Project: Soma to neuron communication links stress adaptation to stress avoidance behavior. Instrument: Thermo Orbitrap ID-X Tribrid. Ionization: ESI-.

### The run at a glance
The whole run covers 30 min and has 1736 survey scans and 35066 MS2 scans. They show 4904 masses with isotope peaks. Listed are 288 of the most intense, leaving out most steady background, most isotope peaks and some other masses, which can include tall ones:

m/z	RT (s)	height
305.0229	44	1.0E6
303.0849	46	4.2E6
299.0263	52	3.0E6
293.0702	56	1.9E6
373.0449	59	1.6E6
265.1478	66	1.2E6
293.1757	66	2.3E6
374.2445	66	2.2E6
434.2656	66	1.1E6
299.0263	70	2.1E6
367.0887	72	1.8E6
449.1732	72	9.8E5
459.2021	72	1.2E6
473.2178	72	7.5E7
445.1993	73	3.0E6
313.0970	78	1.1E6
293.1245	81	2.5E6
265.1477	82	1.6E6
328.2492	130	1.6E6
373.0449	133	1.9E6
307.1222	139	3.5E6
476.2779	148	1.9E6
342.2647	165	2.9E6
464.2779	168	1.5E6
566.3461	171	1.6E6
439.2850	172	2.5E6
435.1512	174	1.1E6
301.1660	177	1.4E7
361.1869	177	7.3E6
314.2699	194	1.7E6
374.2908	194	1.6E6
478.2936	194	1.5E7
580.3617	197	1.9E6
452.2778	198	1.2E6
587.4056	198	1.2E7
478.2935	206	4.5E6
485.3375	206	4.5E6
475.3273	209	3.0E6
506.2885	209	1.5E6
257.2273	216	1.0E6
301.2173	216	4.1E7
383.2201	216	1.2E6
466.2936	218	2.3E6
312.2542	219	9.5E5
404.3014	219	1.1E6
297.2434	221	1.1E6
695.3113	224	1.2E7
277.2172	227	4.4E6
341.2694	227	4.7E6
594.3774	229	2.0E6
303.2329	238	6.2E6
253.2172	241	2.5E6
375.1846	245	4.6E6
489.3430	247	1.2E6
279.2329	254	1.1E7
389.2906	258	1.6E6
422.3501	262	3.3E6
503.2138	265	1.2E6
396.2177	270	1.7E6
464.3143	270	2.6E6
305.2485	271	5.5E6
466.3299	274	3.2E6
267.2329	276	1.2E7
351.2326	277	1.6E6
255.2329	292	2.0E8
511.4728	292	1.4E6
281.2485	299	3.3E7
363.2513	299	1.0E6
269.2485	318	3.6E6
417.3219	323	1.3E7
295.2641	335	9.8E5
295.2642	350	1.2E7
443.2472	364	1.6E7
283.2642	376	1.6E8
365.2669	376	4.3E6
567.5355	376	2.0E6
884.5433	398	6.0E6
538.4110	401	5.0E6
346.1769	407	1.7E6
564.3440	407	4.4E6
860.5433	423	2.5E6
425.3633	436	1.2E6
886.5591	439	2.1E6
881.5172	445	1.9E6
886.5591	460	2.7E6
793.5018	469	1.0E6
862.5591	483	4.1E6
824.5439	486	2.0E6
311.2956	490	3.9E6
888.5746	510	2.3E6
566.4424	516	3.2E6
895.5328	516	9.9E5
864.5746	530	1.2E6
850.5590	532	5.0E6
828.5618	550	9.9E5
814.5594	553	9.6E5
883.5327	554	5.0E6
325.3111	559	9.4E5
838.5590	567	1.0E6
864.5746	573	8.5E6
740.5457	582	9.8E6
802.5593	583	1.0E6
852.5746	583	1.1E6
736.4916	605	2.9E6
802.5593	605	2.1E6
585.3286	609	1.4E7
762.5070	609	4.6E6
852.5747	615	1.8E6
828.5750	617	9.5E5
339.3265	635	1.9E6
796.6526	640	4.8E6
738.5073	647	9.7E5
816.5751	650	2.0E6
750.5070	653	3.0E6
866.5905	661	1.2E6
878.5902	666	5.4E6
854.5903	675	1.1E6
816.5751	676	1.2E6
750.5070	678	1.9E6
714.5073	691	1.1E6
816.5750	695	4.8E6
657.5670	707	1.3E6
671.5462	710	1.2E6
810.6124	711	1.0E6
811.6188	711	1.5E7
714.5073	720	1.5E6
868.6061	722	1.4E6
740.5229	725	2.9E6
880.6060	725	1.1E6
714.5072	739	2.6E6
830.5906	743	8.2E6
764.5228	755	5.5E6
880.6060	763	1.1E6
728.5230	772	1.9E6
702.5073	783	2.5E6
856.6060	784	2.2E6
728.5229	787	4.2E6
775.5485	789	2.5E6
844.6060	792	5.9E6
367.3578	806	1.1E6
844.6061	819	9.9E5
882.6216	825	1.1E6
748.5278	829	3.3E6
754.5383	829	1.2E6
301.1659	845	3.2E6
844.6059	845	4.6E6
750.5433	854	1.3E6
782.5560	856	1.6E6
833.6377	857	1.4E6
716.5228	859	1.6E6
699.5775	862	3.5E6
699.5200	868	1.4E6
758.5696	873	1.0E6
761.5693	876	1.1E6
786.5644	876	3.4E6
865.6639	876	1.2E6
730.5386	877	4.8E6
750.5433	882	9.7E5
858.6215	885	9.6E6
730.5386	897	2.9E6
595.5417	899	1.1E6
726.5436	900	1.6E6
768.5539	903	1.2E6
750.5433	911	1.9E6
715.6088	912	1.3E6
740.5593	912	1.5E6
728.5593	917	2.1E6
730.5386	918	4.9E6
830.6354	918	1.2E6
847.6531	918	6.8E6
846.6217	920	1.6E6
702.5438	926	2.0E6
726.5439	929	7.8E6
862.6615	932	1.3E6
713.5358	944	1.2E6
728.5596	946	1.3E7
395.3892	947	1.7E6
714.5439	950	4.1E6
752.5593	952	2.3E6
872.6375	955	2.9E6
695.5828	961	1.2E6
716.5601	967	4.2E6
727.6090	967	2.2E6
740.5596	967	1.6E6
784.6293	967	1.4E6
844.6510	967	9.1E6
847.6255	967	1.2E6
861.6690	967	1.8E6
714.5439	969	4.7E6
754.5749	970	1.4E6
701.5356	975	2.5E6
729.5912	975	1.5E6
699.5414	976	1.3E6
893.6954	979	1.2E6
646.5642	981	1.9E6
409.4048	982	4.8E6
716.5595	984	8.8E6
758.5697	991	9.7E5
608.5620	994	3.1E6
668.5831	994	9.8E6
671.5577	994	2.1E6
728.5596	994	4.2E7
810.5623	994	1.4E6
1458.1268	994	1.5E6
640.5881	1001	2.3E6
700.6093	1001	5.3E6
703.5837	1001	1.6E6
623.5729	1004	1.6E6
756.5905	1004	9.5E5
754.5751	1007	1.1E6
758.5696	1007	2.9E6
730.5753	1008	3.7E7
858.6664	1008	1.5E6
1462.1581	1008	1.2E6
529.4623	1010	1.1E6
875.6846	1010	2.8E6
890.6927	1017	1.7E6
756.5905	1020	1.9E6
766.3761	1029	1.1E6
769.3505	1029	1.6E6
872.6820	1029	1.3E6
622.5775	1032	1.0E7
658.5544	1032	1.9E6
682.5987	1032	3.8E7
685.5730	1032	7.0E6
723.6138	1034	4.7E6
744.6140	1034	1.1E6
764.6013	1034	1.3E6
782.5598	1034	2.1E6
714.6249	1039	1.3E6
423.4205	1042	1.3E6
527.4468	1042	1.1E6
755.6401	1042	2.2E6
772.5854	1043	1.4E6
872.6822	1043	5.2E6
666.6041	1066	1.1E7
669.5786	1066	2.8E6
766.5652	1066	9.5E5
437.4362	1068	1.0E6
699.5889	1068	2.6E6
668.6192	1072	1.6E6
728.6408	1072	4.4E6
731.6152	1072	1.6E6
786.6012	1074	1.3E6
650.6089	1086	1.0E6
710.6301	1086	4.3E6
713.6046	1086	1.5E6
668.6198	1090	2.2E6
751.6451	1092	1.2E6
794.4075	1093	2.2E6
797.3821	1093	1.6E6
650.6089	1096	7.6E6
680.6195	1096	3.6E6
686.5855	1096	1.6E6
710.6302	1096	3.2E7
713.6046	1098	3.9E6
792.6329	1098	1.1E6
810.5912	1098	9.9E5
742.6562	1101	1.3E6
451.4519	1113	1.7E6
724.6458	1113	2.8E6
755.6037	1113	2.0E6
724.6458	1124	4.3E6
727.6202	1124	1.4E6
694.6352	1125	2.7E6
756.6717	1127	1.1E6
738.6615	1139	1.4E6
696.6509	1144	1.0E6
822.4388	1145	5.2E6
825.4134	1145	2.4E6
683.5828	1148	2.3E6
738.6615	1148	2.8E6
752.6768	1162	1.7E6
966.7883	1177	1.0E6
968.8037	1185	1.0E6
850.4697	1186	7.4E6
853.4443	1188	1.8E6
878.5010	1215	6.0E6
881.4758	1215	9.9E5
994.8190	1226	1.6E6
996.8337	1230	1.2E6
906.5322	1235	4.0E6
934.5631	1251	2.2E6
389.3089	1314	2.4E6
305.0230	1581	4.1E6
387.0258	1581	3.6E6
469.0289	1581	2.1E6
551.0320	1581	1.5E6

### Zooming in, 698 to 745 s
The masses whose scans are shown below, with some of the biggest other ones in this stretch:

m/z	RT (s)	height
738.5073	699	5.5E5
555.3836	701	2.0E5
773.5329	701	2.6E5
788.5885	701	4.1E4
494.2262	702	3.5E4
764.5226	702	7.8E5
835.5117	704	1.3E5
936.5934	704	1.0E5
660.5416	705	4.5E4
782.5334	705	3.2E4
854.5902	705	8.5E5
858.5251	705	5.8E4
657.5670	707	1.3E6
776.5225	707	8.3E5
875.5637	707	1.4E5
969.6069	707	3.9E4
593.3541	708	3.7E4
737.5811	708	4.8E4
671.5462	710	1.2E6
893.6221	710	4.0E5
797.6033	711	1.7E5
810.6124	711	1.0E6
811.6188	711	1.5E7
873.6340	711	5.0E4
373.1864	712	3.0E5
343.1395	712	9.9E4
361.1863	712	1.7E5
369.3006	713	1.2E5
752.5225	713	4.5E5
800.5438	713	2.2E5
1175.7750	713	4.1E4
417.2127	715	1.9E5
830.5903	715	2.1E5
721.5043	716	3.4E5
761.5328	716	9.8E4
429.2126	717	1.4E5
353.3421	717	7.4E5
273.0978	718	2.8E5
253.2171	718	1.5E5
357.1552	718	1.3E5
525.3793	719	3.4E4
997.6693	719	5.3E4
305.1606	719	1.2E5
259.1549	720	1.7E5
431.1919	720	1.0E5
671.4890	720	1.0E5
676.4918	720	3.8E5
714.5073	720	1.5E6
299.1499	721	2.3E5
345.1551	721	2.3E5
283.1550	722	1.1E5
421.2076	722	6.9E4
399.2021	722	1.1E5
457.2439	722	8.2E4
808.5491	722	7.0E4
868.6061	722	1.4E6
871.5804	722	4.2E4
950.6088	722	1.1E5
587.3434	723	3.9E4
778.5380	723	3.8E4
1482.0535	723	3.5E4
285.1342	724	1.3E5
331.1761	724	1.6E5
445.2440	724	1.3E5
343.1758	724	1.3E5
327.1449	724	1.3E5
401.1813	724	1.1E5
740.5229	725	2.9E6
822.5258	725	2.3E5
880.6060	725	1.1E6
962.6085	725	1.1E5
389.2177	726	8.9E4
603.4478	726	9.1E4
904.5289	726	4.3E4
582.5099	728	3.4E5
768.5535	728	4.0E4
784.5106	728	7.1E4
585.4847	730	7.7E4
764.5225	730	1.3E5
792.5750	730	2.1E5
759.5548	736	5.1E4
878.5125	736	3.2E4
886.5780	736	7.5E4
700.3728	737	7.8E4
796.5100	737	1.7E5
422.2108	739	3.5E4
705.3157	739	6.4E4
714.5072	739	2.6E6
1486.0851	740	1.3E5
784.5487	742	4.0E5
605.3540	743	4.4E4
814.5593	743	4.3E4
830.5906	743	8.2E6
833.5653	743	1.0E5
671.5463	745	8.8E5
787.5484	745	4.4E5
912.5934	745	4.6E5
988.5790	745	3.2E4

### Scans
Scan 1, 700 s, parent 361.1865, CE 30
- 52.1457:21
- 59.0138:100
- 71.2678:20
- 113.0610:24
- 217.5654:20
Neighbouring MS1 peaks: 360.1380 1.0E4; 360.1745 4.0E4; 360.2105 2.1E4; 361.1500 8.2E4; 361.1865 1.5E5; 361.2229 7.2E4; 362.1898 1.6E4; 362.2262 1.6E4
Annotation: Ion formula C17H29O8-; adduct and structure open. (p = 0.99) The spectrum may be mixed.

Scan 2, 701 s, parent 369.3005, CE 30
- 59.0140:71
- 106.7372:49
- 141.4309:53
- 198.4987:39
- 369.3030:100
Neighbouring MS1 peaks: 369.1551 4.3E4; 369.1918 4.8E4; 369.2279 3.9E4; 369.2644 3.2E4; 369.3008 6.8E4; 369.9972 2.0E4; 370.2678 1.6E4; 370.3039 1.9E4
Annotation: Ion formula C22H41O4-; adduct and structure open. A better scan would help confirm this. The spectrum may be mixed.

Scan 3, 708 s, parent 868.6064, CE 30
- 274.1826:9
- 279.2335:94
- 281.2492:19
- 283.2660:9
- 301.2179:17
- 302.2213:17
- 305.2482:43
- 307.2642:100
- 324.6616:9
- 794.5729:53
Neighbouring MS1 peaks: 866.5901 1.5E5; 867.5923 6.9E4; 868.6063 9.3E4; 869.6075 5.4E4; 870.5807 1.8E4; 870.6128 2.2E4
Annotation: Fragments are those of a phosphatidylcholine. Mass fits PC 18:2_20:2, C46H84NO8P, as [M+CH3COO]-.

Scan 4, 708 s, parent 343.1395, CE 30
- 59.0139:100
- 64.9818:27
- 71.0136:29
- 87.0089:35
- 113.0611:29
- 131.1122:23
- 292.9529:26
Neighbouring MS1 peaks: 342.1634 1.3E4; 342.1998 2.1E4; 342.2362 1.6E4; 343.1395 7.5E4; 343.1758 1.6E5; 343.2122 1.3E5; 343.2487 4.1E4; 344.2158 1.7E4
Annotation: Ion formula C16H23O8-; adduct and structure open. (p = 0.90)

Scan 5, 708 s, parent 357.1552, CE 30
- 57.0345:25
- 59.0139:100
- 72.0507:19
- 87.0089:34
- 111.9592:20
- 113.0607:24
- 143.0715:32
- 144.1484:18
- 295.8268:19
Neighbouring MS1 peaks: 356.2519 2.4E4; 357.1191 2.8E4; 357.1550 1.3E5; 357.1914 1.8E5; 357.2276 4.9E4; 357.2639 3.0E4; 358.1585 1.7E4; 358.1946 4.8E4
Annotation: Ion formula C17H25O8-; adduct and structure open. (p = 0.96)

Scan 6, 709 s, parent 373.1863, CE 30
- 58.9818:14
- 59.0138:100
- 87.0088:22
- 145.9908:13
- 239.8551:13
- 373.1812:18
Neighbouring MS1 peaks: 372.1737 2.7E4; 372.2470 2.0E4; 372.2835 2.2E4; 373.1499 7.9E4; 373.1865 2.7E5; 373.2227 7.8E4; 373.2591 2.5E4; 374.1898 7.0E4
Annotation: Ion formula C18H29O8-; adduct and structure open. (p = 0.92)

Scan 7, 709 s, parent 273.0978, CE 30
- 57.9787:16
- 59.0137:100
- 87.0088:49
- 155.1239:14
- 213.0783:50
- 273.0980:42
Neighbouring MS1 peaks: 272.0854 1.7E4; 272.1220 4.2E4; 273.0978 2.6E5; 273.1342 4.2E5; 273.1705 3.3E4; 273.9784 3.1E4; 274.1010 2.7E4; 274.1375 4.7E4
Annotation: Ion formula C12H17O7-; adduct and structure open. (p = 0.93)

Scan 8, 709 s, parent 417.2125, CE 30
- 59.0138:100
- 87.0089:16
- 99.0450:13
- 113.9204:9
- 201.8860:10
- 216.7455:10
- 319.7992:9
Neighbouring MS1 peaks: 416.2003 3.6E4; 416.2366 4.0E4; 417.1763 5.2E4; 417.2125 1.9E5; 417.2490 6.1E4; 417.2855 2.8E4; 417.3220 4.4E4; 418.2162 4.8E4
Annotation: Ion formula C20H33O9-; adduct and structure open. (p = 0.92)

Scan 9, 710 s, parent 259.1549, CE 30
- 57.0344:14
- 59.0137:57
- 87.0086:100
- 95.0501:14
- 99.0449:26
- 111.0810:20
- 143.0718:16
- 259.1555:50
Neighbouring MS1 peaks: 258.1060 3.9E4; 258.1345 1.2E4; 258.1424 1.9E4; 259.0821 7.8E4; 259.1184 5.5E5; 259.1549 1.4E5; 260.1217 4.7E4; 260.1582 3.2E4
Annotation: Ion formula C13H23O5-; adduct and structure open. (p = 1.00)

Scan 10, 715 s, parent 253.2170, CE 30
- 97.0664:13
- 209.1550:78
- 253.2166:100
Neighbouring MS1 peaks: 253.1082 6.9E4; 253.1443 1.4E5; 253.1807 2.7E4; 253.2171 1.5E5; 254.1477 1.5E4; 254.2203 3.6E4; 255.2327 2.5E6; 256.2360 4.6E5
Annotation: Ion formula C16H29O2-; adduct and structure open. Possibly formed in the source. (p = 1.00)

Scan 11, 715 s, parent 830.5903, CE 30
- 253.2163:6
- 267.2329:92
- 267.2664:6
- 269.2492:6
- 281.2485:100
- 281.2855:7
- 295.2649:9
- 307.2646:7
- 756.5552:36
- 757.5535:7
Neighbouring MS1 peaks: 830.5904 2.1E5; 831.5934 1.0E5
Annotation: The fragments point to phosphatidylcholine: PC 17:1_18:1, C43H82NO8P, [M+CH3COO]-.

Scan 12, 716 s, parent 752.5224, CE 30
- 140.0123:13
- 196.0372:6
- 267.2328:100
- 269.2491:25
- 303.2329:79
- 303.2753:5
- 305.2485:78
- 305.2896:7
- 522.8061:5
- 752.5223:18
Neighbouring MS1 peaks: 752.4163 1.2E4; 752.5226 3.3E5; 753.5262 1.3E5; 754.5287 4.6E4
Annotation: phosphatidylethanolamine; PE 17:1_20:3; C42H76NO8P; [M-H]-.

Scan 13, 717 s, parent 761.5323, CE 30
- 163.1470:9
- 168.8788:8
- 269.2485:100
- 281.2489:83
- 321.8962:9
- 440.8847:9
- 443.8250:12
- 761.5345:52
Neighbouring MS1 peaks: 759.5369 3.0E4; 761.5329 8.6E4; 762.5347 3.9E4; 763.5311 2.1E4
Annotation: C41H78O10P-; most likely C41H79O10P as [M-H]-. No structure assigned. (p = 0.90)

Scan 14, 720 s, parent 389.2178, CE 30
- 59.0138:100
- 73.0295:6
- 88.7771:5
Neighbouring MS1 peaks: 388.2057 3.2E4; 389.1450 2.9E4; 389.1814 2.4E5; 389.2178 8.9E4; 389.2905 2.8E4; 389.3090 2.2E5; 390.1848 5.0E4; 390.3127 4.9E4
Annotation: Ion formula C19H33O8-; adduct and structure open. A better scan would help confirm this. (p = 0.93) The spectrum may be mixed.

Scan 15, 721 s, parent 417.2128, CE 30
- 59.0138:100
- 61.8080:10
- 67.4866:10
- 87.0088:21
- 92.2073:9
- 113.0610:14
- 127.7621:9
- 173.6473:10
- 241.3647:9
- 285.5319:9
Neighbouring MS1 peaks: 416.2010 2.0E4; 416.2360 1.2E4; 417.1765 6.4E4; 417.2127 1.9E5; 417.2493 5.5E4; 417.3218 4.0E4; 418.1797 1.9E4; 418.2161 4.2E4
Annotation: Ion formula C20H33O9-; adduct and structure open. (p = 0.97)

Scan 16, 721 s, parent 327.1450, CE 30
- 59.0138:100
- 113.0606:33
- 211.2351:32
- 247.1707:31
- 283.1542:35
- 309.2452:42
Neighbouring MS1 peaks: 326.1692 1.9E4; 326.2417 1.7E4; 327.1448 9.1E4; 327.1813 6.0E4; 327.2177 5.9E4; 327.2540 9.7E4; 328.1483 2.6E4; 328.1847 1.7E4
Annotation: Ion formula probably C16H23O7-. (p = 0.78) The spectrum may be mixed.

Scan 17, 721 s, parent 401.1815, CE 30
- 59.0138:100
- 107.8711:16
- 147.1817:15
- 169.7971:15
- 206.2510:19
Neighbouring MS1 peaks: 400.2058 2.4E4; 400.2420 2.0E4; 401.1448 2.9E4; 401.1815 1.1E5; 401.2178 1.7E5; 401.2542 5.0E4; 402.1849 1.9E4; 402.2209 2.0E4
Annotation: Ion formula C19H29O9-; adduct and structure open. A better scan would help confirm this. (p = 0.96) The spectrum may be mixed.

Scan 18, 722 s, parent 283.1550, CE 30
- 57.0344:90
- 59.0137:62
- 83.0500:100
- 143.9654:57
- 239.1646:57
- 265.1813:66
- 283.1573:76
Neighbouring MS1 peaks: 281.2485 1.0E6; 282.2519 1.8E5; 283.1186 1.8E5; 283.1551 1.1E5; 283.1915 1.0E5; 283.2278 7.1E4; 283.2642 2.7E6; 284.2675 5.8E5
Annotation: Mass differences fit CO2 to 239.1646. Tentatively Dihydroartemisinin, CC1CCC2C(C)C(O)OC3OC4(C)CCC1C32OO4 or a related isomer (C15H24O5, [M-H]-). (p = 0.60) The spectrum may be mixed.
Structure candidates for C15H24O5 [M-H]-, most likely first:
  Dihydroartemisinin, CC1CCC2C(C)C(O)OC3OC4(C)CCC1C32OO4 (28%)
  something else (72%)

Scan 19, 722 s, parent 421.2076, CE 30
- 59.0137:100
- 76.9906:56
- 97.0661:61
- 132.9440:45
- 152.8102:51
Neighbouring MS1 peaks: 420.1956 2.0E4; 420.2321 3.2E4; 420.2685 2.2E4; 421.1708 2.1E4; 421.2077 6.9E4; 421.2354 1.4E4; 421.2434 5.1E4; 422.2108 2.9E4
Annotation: Ion formula probably C19H33O10-. (p = 0.76) The spectrum may be mixed.

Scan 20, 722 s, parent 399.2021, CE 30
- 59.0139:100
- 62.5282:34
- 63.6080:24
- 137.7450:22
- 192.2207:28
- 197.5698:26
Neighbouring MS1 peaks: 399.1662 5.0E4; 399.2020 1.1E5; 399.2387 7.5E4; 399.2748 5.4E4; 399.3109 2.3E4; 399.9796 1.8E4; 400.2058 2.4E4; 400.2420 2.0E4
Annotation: Ion formula C20H31O8-; adduct and structure open. A better scan would help confirm this. Some main peaks are unassigned, so the spectrum may be mixed. The spectrum may be mixed.

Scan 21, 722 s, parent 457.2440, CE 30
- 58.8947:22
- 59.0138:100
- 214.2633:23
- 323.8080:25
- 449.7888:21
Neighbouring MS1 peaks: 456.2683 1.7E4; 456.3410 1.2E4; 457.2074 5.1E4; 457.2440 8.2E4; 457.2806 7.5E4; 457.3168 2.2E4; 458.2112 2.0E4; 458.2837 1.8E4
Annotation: Ion formula probably C23H37O9-. A better scan would help confirm this. (p = 0.83) The spectrum may be mixed.

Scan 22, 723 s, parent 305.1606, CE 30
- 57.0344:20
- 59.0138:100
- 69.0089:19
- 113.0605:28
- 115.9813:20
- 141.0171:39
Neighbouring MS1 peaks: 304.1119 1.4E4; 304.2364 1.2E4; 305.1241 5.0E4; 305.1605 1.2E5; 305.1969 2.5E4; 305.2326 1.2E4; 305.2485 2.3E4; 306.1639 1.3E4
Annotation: Ion formula C14H25O7-; adduct and structure open. A better scan would help confirm this. (p = 0.95)

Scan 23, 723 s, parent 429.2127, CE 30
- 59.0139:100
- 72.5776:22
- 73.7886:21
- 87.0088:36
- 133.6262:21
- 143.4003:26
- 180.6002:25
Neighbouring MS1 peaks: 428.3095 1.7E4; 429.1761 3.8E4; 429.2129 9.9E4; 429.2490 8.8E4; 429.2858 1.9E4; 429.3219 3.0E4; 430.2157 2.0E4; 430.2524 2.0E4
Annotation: Ion formula probably C21H33O9-. (p = 0.62) The spectrum may be mixed.

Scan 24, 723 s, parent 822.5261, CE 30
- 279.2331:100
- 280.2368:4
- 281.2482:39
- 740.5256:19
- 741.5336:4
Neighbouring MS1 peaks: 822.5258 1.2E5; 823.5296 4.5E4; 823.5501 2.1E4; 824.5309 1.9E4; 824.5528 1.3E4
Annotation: Ion formula probably C43H78NNaO10P-. This ion alone may not settle the call. (p = 0.82)

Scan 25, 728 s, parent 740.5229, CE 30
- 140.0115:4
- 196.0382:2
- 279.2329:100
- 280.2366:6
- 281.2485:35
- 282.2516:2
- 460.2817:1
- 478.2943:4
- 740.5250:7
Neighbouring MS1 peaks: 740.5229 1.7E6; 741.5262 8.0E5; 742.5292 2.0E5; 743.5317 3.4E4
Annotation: Fragments are those of a phosphatidylethanolamine. Mass fits PE 18:1_18:2, C41H76NO8P, as [M-H]-. Chain lengths come from the fragments; sn-positions and double-bond positions are open.

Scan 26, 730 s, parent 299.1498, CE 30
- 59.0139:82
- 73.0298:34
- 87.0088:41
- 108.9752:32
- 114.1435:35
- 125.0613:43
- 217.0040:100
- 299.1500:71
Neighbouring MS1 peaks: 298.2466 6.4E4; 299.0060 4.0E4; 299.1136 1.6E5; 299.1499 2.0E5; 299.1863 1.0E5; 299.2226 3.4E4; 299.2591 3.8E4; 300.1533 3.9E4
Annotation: Ion formula probably C15H23O6-. A better scan would help confirm this. (p = 0.83) The spectrum may be mixed.

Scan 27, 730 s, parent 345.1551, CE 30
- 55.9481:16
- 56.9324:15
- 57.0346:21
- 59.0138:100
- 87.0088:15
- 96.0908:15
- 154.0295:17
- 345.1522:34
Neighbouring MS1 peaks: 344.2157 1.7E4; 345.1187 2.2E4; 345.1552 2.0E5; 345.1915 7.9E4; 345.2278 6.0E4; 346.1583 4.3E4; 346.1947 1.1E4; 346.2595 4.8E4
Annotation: Ion formula C16H25O8-; adduct and structure open. (p = 0.97)

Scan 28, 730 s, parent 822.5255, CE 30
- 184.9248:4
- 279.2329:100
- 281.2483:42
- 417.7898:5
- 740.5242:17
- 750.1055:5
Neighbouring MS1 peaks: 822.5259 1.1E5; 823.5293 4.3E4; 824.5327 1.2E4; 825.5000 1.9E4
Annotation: Elutes with scan 25, and together they fit one molecule, C41H76NO8P, as [M-H]- there and [M-H+CH3COONa]- here. So this ion is probably C43H78NNaO10P-.

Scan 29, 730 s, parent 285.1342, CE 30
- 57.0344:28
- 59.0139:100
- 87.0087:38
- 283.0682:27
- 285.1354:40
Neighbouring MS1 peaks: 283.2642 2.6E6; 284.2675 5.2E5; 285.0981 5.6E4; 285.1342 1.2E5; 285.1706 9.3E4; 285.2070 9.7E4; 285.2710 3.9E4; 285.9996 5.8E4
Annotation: C14H21O6-; most likely C14H22O6 as [M-H]-. No structure assigned. (p = 0.73) The spectrum may be mixed.
Structure candidates for C14H22O6 [M-H]-, most likely first:
  2-(3,7-dimethylocta-2,6-dienoxy)-3-hydroxybutanedioic acid, CC(C)=CCCC(C)=CCOC(C(=O)O)C(O)C(=O)O (5%)
  2,9-bis(2-hydroxyethyl)deca-2,8-dienedioic acid, O=C(O)C(=CCCCCC=C(CCO)C(=O)O)CCO (4%)
  CC(=O)OC1CCCCC2(O)C1OC1OC(C)(C)OC12 (3%)
  something else (88%)

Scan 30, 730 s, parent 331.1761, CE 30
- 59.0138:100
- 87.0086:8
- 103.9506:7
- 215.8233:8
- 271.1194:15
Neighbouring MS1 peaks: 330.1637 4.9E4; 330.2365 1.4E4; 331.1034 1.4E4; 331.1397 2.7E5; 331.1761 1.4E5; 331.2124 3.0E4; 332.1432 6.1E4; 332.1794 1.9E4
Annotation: Ion formula C16H27O7-; adduct and structure open. (p = 0.98)

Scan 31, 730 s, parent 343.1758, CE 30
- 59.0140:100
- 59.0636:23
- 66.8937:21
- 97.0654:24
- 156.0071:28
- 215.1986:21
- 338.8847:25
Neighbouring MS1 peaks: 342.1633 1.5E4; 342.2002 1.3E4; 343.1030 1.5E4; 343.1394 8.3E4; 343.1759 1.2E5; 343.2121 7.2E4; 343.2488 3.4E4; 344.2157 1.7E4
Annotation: Ion formula probably C17H27O7-. (p = 0.79) The spectrum may be mixed.

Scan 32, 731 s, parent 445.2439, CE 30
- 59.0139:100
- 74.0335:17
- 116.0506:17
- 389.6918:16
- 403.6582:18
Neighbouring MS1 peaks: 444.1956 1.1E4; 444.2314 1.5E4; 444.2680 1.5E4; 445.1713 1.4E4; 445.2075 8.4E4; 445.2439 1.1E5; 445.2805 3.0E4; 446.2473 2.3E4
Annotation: Ion formula probably C22H37O9-. A better scan would help confirm this. (p = 0.84) The spectrum may be mixed.

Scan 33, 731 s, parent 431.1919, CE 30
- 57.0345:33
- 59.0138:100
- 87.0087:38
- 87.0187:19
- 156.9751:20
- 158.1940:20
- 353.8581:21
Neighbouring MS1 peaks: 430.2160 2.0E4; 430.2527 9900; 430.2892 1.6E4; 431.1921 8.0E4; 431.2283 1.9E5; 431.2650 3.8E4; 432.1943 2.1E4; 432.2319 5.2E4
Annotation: Ion formula probably C20H31O10-. (p = 0.62) The spectrum may be mixed.

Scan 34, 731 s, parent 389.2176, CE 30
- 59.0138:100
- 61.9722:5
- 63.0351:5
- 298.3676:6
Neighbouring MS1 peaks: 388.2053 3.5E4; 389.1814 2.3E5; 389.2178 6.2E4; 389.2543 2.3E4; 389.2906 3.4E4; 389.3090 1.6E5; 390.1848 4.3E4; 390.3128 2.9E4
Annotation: Ion formula probably C19H33O8-. (p = 0.85) The spectrum may be mixed.

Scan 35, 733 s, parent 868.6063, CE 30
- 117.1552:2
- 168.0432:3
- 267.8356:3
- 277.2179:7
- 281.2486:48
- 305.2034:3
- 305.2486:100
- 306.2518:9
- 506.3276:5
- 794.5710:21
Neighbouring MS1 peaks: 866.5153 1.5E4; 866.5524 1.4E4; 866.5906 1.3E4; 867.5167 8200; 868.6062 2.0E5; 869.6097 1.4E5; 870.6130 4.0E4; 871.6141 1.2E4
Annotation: phosphatidylcholine; PC 18:1_20:3; C46H84NO8P; [M+CH3COO]-.

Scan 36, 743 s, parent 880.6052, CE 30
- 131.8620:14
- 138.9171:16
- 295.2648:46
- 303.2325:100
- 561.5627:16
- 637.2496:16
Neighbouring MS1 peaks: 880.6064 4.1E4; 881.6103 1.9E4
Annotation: Ion formula probably C49H87NO10P-. (p = 0.52)

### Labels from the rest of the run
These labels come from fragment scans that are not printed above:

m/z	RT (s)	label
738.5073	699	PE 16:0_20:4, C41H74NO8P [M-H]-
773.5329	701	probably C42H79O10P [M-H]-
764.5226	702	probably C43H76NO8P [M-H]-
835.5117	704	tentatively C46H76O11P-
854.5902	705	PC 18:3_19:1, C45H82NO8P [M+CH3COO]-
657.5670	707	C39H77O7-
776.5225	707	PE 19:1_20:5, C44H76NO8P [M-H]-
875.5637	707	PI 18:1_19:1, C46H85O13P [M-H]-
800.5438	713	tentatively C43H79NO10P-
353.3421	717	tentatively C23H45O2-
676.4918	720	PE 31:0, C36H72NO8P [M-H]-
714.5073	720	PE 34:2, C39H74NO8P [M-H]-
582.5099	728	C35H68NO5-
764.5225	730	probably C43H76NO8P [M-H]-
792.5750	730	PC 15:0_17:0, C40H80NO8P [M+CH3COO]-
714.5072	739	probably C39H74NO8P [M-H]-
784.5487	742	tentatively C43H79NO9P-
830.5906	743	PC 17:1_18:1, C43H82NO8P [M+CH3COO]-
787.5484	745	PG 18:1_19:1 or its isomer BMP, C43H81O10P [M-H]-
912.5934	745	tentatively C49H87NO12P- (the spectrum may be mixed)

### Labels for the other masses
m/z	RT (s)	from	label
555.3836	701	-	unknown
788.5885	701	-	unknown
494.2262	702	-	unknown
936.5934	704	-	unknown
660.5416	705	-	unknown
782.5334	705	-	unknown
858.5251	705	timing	probably [M-H+CH3COONa]- of the molecule that gives 776.5225 (PE 19:1_20:5)
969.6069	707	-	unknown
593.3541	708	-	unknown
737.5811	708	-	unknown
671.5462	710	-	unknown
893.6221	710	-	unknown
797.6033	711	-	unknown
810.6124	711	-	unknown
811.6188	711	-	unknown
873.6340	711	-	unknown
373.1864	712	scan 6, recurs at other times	C18H29O8- (perhaps background, or a peak's tail)
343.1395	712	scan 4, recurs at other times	C16H23O8- (perhaps background, or a peak's tail)
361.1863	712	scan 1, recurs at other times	C17H29O8- (the spectrum may be mixed) (perhaps background, or a peak's tail)
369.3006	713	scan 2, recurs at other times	probably C22H41O4- (the spectrum may be mixed) (perhaps background, or a peak's tail)
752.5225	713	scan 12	PE 17:1_20:3, C42H76NO8P [M-H]-
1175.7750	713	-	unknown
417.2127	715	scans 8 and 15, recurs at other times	C20H33O9- (perhaps background, or a peak's tail)
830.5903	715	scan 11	PC 17:1_18:1, C43H82NO8P [M+CH3COO]-
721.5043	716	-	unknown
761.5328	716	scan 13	probably C41H79O10P [M-H]-
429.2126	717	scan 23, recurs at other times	tentatively C21H33O9- (the spectrum may be mixed) (perhaps background, or a peak's tail)
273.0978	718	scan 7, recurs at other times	C12H17O7- (perhaps background, or a peak's tail)
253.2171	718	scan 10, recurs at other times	C16H29O2- (perhaps background, or a peak's tail)
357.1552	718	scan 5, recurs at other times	C17H25O8- (perhaps background, or a peak's tail)
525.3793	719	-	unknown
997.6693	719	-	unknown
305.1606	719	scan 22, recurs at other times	probably C14H25O7- (perhaps background, or a peak's tail)
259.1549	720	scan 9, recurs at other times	C13H23O5- (perhaps background, or a peak's tail)
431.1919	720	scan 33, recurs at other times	tentatively C20H31O10- (the spectrum may be mixed) (perhaps background, or a peak's tail)
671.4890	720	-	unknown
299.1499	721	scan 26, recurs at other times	tentatively C15H23O6- (the spectrum may be mixed) (perhaps background, or a peak's tail)
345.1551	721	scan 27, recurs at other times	C16H25O8- (perhaps background, or a peak's tail)
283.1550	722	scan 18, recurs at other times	tentatively Dihydroartemisinin or an isomer, C15H24O5 [M-H]- (the spectrum may be mixed) (perhaps background, or a peak's tail)
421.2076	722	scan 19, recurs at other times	tentatively C19H33O10- (the spectrum may be mixed) (perhaps background, or a peak's tail)
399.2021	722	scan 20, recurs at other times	probably C20H31O8- (the spectrum may be mixed) (perhaps background, or a peak's tail)
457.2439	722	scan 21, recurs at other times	tentatively C23H37O9- (the spectrum may be mixed) (perhaps background, or a peak's tail)
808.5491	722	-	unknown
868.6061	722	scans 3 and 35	PC 18:2_20:2, C46H84NO8P [M+CH3COO]-
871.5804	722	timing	probably [M+NO3]- of the molecule that gives 868.6061 (PC 18:2_20:2)
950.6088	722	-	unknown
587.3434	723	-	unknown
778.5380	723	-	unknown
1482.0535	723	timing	probably [2M-H]- of the molecule that gives 740.5229 (PE 18:1_18:2)
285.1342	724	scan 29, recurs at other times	probably C14H22O6 [M-H]- (the spectrum may be mixed) (perhaps background, or a peak's tail)
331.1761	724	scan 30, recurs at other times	C16H27O7- (perhaps background, or a peak's tail)
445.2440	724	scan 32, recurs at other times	tentatively C22H37O9- (the spectrum may be mixed) (perhaps background, or a peak's tail)
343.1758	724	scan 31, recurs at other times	tentatively C17H27O7- (the spectrum may be mixed) (perhaps background, or a peak's tail)
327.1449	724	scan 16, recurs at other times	tentatively C16H23O7- (the spectrum may be mixed) (perhaps background, or a peak's tail)
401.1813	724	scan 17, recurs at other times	probably C19H29O9- (the spectrum may be mixed) (perhaps background, or a peak's tail)
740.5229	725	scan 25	PE 18:1_18:2, C41H76NO8P [M-H]-
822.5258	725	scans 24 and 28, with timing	probably [M-H+CH3COONa]- of the molecule that gives 740.5229 (PE 18:1_18:2)
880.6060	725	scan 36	tentatively C49H87NO10P-
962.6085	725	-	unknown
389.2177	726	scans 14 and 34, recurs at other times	probably C19H33O8- (the spectrum may be mixed) (perhaps background, or a peak's tail)
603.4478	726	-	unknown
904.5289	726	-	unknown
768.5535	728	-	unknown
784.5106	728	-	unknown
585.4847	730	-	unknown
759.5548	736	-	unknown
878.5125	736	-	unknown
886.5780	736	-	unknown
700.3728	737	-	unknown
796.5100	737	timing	probably [M-H+CH3COONa]- of the molecule that gives 714.5072 (C39H74NO8P)
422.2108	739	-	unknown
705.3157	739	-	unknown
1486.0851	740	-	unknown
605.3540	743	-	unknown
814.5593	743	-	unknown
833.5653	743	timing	probably [M+NO3]- of the molecule that gives 830.5906 (PC 17:1_18:1)
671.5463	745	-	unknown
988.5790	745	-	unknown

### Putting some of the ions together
- At 707 s, 2 masses probably come from one molecule, PE 19:1_20:5 (C44H76NO8P): 776.5225 [M-H]- and 858.5251 [M-H+CH3COONa]-.
- At 722 s, 2 masses probably come from one molecule, PC 18:2_20:2 (C46H84NO8P): 868.6061 [M+CH3COO]- and 871.5804 [M+NO3]-.
- At 725 s, 3 masses probably come from one molecule, PE 18:1_18:2 (C41H76NO8P): 740.5229 [M-H]-, 822.5258 [M-H+CH3COONa]- and 1482.0535 [2M-H]-.
- At 739 s, 2 masses probably come from one molecule, C39H74NO8P: 714.5072 [M-H]- and 796.5100 [M-H+CH3COONa]-.
- At 743 s, 2 masses probably come from one molecule, PC 17:1_18:1 (C43H82NO8P): 830.5906 [M+CH3COO]- and 833.5653 [M+NO3]-.